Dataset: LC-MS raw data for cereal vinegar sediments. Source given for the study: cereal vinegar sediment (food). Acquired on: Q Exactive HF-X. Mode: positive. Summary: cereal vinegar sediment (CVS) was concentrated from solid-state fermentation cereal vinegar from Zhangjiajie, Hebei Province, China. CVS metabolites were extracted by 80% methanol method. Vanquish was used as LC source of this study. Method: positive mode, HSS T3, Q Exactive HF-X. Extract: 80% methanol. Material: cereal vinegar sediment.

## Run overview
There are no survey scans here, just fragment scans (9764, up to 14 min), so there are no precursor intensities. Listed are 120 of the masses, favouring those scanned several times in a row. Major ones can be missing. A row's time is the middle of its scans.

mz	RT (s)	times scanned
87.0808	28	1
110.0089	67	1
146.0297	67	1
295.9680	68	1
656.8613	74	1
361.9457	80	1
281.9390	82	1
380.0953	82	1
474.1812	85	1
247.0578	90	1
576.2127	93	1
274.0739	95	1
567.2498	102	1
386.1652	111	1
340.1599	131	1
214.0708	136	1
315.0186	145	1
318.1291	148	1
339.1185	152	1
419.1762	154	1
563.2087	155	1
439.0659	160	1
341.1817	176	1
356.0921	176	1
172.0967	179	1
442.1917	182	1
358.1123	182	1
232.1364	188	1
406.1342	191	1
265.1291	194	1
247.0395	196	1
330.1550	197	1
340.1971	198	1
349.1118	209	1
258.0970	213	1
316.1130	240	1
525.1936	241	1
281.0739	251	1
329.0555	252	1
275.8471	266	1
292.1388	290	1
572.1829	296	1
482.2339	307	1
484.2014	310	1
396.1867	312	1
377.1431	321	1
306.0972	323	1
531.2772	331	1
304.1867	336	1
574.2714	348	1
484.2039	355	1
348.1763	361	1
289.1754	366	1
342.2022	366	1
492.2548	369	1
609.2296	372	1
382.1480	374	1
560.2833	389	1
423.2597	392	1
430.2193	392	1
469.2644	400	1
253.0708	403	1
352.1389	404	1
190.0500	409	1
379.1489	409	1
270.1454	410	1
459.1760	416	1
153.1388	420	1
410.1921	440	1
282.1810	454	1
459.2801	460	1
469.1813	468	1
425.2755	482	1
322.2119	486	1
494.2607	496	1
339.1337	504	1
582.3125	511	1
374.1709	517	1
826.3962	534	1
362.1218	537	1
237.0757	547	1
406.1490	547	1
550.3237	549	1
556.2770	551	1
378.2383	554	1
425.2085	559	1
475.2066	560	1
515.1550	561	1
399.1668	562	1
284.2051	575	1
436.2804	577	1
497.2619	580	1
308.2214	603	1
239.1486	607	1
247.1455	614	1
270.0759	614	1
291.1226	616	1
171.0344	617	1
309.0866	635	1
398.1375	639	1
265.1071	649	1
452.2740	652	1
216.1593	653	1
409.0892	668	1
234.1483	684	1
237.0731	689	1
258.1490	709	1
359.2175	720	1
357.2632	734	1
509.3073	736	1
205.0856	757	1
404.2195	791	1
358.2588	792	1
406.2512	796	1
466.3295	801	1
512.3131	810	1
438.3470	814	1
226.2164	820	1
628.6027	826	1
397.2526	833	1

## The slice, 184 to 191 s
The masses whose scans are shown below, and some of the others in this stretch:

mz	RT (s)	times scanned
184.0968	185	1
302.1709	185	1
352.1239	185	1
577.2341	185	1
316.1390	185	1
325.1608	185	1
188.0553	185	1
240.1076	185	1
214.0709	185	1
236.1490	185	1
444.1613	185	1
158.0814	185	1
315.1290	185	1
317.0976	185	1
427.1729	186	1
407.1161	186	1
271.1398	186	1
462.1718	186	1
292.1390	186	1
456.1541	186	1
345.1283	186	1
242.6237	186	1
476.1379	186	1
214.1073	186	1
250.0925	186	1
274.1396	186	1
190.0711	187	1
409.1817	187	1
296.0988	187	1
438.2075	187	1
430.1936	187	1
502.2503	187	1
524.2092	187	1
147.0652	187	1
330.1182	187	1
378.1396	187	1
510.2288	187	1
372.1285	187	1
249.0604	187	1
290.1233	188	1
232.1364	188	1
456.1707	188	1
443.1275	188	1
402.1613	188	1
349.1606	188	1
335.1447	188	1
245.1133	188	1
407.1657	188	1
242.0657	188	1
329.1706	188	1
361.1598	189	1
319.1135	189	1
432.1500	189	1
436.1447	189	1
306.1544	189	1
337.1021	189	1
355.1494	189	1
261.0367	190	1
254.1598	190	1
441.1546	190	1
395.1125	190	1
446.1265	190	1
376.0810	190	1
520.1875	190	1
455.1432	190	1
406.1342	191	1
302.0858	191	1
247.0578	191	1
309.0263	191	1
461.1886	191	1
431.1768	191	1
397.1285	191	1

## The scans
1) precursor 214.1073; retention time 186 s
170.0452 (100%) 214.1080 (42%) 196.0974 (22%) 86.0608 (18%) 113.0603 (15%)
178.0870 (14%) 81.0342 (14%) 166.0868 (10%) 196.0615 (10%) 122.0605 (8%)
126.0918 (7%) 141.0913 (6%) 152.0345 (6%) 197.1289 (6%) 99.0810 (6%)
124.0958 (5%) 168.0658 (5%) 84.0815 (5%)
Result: Fragments: 196.0974 C10H14NO3+, 170.0452 C7H8NO4+. The ion is C10H16NO4+. (p = 1.00)

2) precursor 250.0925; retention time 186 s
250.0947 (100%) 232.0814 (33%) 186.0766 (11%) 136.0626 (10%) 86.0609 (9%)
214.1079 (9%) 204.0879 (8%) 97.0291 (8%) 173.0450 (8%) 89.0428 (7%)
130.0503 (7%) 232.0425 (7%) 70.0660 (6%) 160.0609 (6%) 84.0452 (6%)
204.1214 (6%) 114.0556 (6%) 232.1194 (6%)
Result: Mass differences fit CH2O2 to 204.0879, CH2O2 + H2O to 186.0766. Small ions: 136.0626 C5H6N5+, 130.0503 C5H8NO3+, 97.0291 C5H5O2+, 86.0609 C4H8NO+, 70.0660 C4H8N+. Commonly read as 136.0626 (protonated adenine), 70.0660 (proline immonium), though other structures fit.

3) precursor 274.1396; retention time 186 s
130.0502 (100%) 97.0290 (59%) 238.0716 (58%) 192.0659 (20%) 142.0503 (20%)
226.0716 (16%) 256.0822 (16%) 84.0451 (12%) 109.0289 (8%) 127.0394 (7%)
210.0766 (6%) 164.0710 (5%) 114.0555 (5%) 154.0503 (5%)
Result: Ion formula probably C11H20N3O5+. Another ion of the same compound would help confirm this. (p = 0.63)

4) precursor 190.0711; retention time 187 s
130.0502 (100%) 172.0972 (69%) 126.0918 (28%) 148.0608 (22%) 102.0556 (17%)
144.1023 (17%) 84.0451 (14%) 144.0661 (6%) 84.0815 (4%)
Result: Mass differences fit C2H2O to 148.0608, C2H4O2 to 130.0502. Peaks explained: 148.0608 C5H10NO4+, 130.0502 C5H8NO3+. Tentatively N-acetyl-dl-glutamic acid, CC(=O)NC(CCC(=O)O)C(=O)O (C7H11NO5, [M+H]+). (p = 0.57). Likely class: Carboxylic acids and derivatives.
Ranked candidates for C7H11NO5 [M+H]+: N-acetyl-dl-glutamic acid, CC(=O)NC(CCC(=O)O)C(=O)O, p=0.57; something else, p=0.43

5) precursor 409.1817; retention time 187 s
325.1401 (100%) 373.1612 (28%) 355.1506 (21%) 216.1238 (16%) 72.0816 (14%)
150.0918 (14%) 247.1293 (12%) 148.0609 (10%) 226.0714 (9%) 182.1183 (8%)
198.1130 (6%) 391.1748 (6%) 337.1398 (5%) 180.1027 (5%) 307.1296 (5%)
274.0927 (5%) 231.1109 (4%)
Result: Peaks explained: 373.1612 C16H25N2O8+, 355.1506 C16H23N2O7+, 325.1401 C15H21N2O6+. C16H29N2O10+; most likely C16H28N2O10 as [M+H]+. No structure assigned. (p = 0.96). Likely class: Carboxylic acids and derivatives.
Ranked candidates for C16H28N2O10 [M+H]+: N-(1-deoxyfructos-1-yl)-valyl-glutamate, CC(C)C(NCC1(O)OCC(O)C(O)C1O)C(=O)NC(CCC(=O)O)C(=O)O, p=0.11; N-(1-deoxyfructos-1-yl)-isoleucyl-aspartate, CCC(C)C(NCC1(O)OCC(O)C(O)C1O)C(=O)NC(CC(=O)O)C(=O)O, p=0.03; CC(C)C(NCC(=O)C(O)C(O)C(O)CO)C(=O)NC(CCC(=O)O)C(=O)O (in silico), p=0.03; something else, p=0.83

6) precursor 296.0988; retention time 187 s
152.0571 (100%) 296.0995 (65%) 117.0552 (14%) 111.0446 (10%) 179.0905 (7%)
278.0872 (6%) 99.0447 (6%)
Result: Fragment formulas: 152.0571 C5H6N5O+, 117.0552 C5H9O3+, 111.0446 C6H7O2+, 99.0447 C5H7O2+. C11H14N5O5+; most likely C11H13N5O5 as [M+H]+. No structure assigned. (p = 0.90)

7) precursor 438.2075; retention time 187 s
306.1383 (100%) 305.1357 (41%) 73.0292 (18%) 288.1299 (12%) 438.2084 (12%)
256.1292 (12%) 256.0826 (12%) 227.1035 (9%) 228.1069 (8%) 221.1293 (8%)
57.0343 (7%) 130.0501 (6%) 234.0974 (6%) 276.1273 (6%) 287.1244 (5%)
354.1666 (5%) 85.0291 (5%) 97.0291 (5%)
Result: Small ions: 130.0501 C5H8NO3+, 97.0291 C5H5O2+, 85.0291 C4H5O2+, 73.0292 C3H5O2+, 57.0343 C3H5O+.

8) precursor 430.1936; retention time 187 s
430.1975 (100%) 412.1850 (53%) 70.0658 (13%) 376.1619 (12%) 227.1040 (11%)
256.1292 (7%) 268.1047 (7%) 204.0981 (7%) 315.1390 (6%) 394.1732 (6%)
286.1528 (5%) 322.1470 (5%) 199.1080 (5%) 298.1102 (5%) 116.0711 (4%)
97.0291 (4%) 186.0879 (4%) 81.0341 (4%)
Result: Mass differences fit H2O to 412.1850. Fragment formulas: 412.1850 C17H26N5O7+, 376.1619 C17H22N5O5+, 227.1040 C10H15N2O4+, 70.0658 C4H8N+. Ion formula probably C17H28N5O8+. (p = 0.53)

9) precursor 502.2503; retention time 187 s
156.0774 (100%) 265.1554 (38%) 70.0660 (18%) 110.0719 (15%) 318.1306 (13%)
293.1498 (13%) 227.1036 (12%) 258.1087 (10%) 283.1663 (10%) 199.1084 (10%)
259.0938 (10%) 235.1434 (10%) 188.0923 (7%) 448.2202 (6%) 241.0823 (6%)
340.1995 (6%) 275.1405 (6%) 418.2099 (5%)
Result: Assigned product ions: 265.1554 C14H21N2O3+, 156.0774 C6H10N3O2+. C21H36N5O9+; most likely C21H35N5O9 as [M+H]+. No structure assigned. (p = 0.97)

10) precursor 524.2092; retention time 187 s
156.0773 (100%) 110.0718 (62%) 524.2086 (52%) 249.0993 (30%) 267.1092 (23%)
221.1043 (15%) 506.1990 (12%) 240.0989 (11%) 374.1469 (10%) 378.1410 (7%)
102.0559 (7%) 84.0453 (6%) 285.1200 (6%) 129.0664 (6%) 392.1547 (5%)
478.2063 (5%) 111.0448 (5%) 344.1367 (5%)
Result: Small ions: 156.0773 C6H10N3O2+, 129.0664 C5H9N2O2+, 110.0718 C5H8N3+, 102.0559 C4H8NO2+, 84.0453 C4H6NO+. Commonly read as 110.0718 (histidine immonium), though other structures fit. Tentative formulas, best first: C21H30N7O9+, score 0.21.

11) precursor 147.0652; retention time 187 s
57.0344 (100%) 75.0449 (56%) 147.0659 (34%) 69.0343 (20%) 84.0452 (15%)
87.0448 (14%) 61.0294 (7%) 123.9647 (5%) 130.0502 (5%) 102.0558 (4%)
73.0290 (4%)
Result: Assigned ions: 75.0449 C3H7O2+, 69.0343 C4H5O+, 57.0344 C3H5O+. The ion is C6H11O4+. (p = 1.00)

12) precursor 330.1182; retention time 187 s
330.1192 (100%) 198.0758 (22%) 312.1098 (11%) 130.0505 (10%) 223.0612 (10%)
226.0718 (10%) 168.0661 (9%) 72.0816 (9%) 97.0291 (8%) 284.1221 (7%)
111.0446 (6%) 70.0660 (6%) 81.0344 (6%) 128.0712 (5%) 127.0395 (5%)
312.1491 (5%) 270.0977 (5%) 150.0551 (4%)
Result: Mass differences fit H2O to 312.1098, C2H4O2 to 270.0977, C6H10O5 to 168.0661, C8H13NO5 to 127.0395. Small ions: 168.0661 C8H10NO3+, 130.0505 C5H8NO3+, 111.0446 C6H7O2+, 97.0291 C5H5O2+, 72.0816 C4H10N+.

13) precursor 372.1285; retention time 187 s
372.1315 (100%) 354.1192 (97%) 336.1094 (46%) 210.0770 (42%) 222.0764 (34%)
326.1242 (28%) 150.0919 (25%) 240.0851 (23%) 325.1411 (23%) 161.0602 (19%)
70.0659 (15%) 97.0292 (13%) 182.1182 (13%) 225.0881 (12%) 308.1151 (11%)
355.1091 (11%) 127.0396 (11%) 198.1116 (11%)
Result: C16H22NO9+; most likely C16H21NO9 as [M+H]+. No structure assigned. (p = 0.88)

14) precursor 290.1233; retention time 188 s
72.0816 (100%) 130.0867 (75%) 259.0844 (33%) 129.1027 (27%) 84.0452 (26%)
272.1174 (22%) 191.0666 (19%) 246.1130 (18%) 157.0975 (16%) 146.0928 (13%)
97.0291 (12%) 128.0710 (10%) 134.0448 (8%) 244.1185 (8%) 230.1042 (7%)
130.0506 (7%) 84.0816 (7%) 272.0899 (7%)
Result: Assigned product ions: 130.0867 C6H12NO2+, 72.0816 C4H10N+. The ion is C12H20NO7+. (p = 0.96)

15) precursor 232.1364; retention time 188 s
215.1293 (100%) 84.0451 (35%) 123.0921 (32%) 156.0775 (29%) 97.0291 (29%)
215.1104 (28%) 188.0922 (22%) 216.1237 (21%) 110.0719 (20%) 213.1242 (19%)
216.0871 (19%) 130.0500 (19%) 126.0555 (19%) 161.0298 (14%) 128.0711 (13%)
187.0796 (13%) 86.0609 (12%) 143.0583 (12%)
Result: Mass differences fit NH3 to 215.1104, C2H7N to 187.0796. Small ions: 128.0711 C6H10NO2+, 86.0609 C4H8NO+, 84.0451 C4H6NO+. Commonly read as 84.0451 (glutamate or glutamine fragment), though other structures fit.

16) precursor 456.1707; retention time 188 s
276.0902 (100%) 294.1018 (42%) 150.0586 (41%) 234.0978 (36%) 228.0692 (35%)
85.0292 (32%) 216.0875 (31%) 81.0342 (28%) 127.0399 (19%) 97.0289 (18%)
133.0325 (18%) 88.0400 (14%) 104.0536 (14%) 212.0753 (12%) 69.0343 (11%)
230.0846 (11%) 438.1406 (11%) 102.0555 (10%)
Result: Small ions: 127.0399 C6H7O3+, 97.0289 C5H5O2+, 88.0400 C3H6NO2+, 85.0292 C4H5O2+, 81.0342 C5H5O+.

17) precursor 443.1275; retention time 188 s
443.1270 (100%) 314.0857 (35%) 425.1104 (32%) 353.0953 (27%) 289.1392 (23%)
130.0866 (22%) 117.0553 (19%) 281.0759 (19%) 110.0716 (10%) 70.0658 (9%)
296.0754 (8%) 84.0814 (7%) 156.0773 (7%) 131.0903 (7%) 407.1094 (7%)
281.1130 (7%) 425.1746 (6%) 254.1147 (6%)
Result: Mass differences fit 2 H2O to 407.1094, C5H7NO3 to 314.0857, C6H10O5 to 281.0759. Small ions: 130.0866 C6H12NO2+, 117.0553 C5H9O3+, 110.0716 C5H8N3+, 84.0814 C5H10N+, 70.0658 C4H8N+. Commonly read as 110.0716 (histidine immonium), 84.0814 (lysine or pipecolate immonium), 70.0658 (proline immonium), though other structures fit.

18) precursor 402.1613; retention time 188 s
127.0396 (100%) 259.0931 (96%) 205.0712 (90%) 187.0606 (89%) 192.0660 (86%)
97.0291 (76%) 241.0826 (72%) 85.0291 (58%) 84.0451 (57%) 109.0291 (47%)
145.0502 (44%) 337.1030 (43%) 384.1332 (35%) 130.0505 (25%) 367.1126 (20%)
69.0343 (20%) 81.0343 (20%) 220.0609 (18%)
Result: Fragments: 205.0712 C8H13O6+, 192.0660 C10H10NO3+, 187.0606 C8H11O5+, 127.0396 C6H7O3+. The ion is C14H28NO12+. (p = 0.91)

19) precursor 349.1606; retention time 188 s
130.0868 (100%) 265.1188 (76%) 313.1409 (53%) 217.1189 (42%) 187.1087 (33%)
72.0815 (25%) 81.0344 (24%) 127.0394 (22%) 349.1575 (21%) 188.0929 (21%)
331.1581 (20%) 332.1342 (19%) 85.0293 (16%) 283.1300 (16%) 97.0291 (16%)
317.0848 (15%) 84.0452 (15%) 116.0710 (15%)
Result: Fragments: 313.1409 C14H21N2O6+, 265.1188 C13H17N2O4+, 217.1189 C9H17N2O4+, 130.0868 C6H12NO2+. C14H25N2O8+; most likely C14H24N2O8 as [M+H]+. No structure assigned. (p = 0.84)

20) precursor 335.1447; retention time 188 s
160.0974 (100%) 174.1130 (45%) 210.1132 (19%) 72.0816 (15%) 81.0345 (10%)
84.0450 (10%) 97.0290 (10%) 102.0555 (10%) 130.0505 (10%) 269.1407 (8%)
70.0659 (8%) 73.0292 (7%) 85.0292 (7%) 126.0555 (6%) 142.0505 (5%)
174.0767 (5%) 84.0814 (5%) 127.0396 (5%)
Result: Fragments: 210.1132 C11H16NO3+, 174.1130 C8H16NO3+, 160.0974 C7H14NO3+, 72.0816 C4H10N+. Ion formula probably C13H23N2O8+. (p = 0.72)

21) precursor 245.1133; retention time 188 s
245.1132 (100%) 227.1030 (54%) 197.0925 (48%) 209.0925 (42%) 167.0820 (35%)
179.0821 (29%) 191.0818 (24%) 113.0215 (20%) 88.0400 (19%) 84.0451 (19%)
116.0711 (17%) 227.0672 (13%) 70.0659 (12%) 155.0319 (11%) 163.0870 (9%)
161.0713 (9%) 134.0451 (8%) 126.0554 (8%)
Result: Fragments: 227.1030 C10H15N2O4+, 197.0925 C9H13N2O3+. The ion is C10H17N2O5+. (p = 1.00)

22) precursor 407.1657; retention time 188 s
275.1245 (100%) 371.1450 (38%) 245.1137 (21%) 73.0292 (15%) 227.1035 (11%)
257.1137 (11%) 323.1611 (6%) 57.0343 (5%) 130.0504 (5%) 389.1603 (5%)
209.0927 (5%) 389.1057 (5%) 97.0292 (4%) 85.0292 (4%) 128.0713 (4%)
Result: Fragment formulas: 275.1245 C11H19N2O6+, 245.1137 C10H17N2O5+, 227.1035 C10H15N2O4+, 73.0292 C3H5O2+. C16H27N2O10+; most likely C16H26N2O10 as [M+H]+. No structure assigned. (p = 0.95)

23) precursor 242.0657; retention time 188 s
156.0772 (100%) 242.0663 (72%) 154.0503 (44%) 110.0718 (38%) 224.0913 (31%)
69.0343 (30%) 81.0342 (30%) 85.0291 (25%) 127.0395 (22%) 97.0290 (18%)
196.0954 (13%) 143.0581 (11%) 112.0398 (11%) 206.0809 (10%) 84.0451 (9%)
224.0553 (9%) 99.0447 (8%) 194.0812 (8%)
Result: Ion formula probably C10H12NO6+. A better scan would help confirm this. (p = 0.63)

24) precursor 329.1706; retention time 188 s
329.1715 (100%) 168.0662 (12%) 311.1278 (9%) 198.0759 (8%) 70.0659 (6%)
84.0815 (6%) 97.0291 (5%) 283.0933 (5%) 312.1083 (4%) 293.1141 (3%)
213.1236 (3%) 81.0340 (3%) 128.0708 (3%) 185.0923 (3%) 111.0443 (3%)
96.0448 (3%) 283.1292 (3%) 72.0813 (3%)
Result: Mass differences fit C2H6O to 283.1292. Small ions: 168.0662 C8H10NO3+, 97.0291 C5H5O2+, 84.0815 C5H10N+, 81.0340 C5H5O+, 70.0659 C4H8N+. Commonly read as 84.0815 (lysine or pipecolate immonium), 70.0659 (proline immonium), though other structures fit.

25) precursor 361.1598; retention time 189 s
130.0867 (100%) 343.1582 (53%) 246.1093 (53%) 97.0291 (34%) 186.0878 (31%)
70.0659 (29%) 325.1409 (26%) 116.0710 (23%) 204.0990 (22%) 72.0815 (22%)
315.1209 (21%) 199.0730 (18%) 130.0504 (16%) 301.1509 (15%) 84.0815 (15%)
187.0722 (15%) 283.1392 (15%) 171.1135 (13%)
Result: Mass differences fit 2 H2O to 325.1409. Small ions: 130.0867 C6H12NO2+, 116.0710 C5H10NO2+, 97.0291 C5H5O2+, 72.0815 C4H10N+, 70.0659 C4H8N+. Commonly read as 70.0659 (proline immonium), though other structures fit.

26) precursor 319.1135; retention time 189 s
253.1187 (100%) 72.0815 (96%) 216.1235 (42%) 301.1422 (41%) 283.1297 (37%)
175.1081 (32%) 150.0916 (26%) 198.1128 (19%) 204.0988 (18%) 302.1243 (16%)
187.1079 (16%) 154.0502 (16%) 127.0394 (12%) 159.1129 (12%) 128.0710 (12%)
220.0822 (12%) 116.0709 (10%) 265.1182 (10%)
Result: Ion formula probably C12H19N2O8+. Another ion of the same compound would help confirm this. (p = 0.52)

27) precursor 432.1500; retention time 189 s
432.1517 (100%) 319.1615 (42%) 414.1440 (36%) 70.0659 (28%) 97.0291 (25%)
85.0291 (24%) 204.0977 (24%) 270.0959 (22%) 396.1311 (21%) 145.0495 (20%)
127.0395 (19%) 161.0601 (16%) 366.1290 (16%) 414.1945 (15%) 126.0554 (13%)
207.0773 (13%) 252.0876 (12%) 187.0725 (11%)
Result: Mass differences fit 2 H2O to 396.1311, C6H12O6 to 252.0876. Small ions: 127.0395 C6H7O3+, 126.0554 C6H8NO2+, 97.0291 C5H5O2+, 85.0291 C4H5O2+, 70.0659 C4H8N+. Commonly read as 70.0659 (proline immonium), though other structures fit.

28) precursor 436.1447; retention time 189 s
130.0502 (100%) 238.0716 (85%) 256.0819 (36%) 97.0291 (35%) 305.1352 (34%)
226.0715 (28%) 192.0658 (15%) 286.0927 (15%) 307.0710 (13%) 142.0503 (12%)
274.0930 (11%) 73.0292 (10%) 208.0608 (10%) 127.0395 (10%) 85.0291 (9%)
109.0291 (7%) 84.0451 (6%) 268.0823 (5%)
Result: Assigned product ions: 238.0716 C11H12NO5+, 130.0502 C5H8NO3+. The ion is C17H26NO12+. (p = 0.94)

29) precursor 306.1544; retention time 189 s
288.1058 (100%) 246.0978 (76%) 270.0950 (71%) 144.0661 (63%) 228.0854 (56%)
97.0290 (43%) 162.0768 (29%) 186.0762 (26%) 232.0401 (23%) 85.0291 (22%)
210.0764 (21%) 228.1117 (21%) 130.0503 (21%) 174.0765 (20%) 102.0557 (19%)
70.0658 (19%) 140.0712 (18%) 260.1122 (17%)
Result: Peaks explained: 246.0978 C10H16NO6+, 186.0762 C8H12NO4+, 162.0768 C6H12NO4+, 144.0661 C6H10NO3+, 97.0290 C5H5O2+, 85.0291 C4H5O2+. Ion formula probably C13H24NO7+. (p = 0.84)

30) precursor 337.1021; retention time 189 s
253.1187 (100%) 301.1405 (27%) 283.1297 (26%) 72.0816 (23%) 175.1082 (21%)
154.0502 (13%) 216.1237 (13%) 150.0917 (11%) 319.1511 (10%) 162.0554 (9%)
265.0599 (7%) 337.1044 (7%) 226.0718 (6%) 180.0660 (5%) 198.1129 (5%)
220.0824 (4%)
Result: Small ions: 154.0502 C7H8NO3+, 150.0917 C9H12NO+, 72.0816 C4H10N+. Tentative formulas, best first: C15H17N2O7+, score 0.47.

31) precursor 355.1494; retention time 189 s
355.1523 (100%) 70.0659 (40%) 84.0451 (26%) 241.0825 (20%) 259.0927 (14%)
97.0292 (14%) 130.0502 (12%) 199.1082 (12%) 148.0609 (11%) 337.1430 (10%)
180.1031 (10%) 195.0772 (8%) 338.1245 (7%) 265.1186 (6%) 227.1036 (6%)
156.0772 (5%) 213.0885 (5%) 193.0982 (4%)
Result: Mass differences fit NH3 to 338.1245, C6H10O5 to 193.0982. Ion formula probably C16H23N2O7+. Another ion of the same compound would help confirm this. (p = 0.62)

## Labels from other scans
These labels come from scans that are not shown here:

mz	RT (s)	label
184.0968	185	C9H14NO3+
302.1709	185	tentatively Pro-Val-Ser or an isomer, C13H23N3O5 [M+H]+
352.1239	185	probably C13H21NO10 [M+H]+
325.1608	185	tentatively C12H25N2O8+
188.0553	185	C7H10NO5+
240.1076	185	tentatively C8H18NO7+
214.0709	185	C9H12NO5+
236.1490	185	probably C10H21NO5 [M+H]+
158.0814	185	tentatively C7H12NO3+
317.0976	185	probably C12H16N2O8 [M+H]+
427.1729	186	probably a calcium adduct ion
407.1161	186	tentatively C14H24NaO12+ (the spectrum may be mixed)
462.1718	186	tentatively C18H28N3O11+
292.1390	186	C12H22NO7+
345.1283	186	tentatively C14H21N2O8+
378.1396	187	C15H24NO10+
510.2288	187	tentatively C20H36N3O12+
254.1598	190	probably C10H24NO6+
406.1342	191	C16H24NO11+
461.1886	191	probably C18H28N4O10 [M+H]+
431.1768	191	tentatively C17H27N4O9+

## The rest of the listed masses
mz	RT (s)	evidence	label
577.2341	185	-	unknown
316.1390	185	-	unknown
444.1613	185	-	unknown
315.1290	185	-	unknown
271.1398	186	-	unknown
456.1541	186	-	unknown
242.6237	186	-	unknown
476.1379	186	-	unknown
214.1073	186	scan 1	C10H16NO4+
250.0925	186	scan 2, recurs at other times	unknown (perhaps background, or a peak's tail)
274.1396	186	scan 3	tentatively C11H20N3O5+
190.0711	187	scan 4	tentatively N-acetyl-dl-glutamic acid, C7H11NO5 [M+H]+
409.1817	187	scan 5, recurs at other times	probably C16H28N2O10 [M+H]+ (perhaps background, or a peak's tail)
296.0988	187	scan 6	probably C11H13N5O5 [M+H]+
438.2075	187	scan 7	unknown
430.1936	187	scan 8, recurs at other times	tentatively C17H28N5O8+ (perhaps background, or a peak's tail)
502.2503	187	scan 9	probably C21H35N5O9 [M+H]+
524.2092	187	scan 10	unknown
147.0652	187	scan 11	C6H11O4+
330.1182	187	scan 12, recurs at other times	unknown (perhaps background, or a peak's tail)
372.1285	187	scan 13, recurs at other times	probably C16H21NO9 [M+H]+ (perhaps background, or a peak's tail)
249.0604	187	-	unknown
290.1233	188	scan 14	C12H20NO7+
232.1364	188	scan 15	unknown
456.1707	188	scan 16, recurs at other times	unknown (perhaps background, or a peak's tail)
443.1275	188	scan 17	unknown
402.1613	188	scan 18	C14H28NO12+
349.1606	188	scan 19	probably C14H24N2O8 [M+H]+
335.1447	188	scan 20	tentatively C13H23N2O8+
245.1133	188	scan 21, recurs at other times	C10H17N2O5+ (perhaps background, or a peak's tail)
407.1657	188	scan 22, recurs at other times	probably C16H26N2O10 [M+H]+ (perhaps background, or a peak's tail)
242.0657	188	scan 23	tentatively C10H12NO6+
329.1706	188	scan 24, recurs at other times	unknown (perhaps background, or a peak's tail)
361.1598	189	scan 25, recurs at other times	unknown (perhaps background, or a peak's tail)
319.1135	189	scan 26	tentatively C12H19N2O8+
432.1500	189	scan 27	unknown
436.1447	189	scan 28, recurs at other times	C17H26NO12+ (perhaps background, or a peak's tail)
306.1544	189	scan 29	tentatively C13H24NO7+
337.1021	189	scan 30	unknown
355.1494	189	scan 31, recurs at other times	tentatively C16H23N2O7+ (perhaps background, or a peak's tail)
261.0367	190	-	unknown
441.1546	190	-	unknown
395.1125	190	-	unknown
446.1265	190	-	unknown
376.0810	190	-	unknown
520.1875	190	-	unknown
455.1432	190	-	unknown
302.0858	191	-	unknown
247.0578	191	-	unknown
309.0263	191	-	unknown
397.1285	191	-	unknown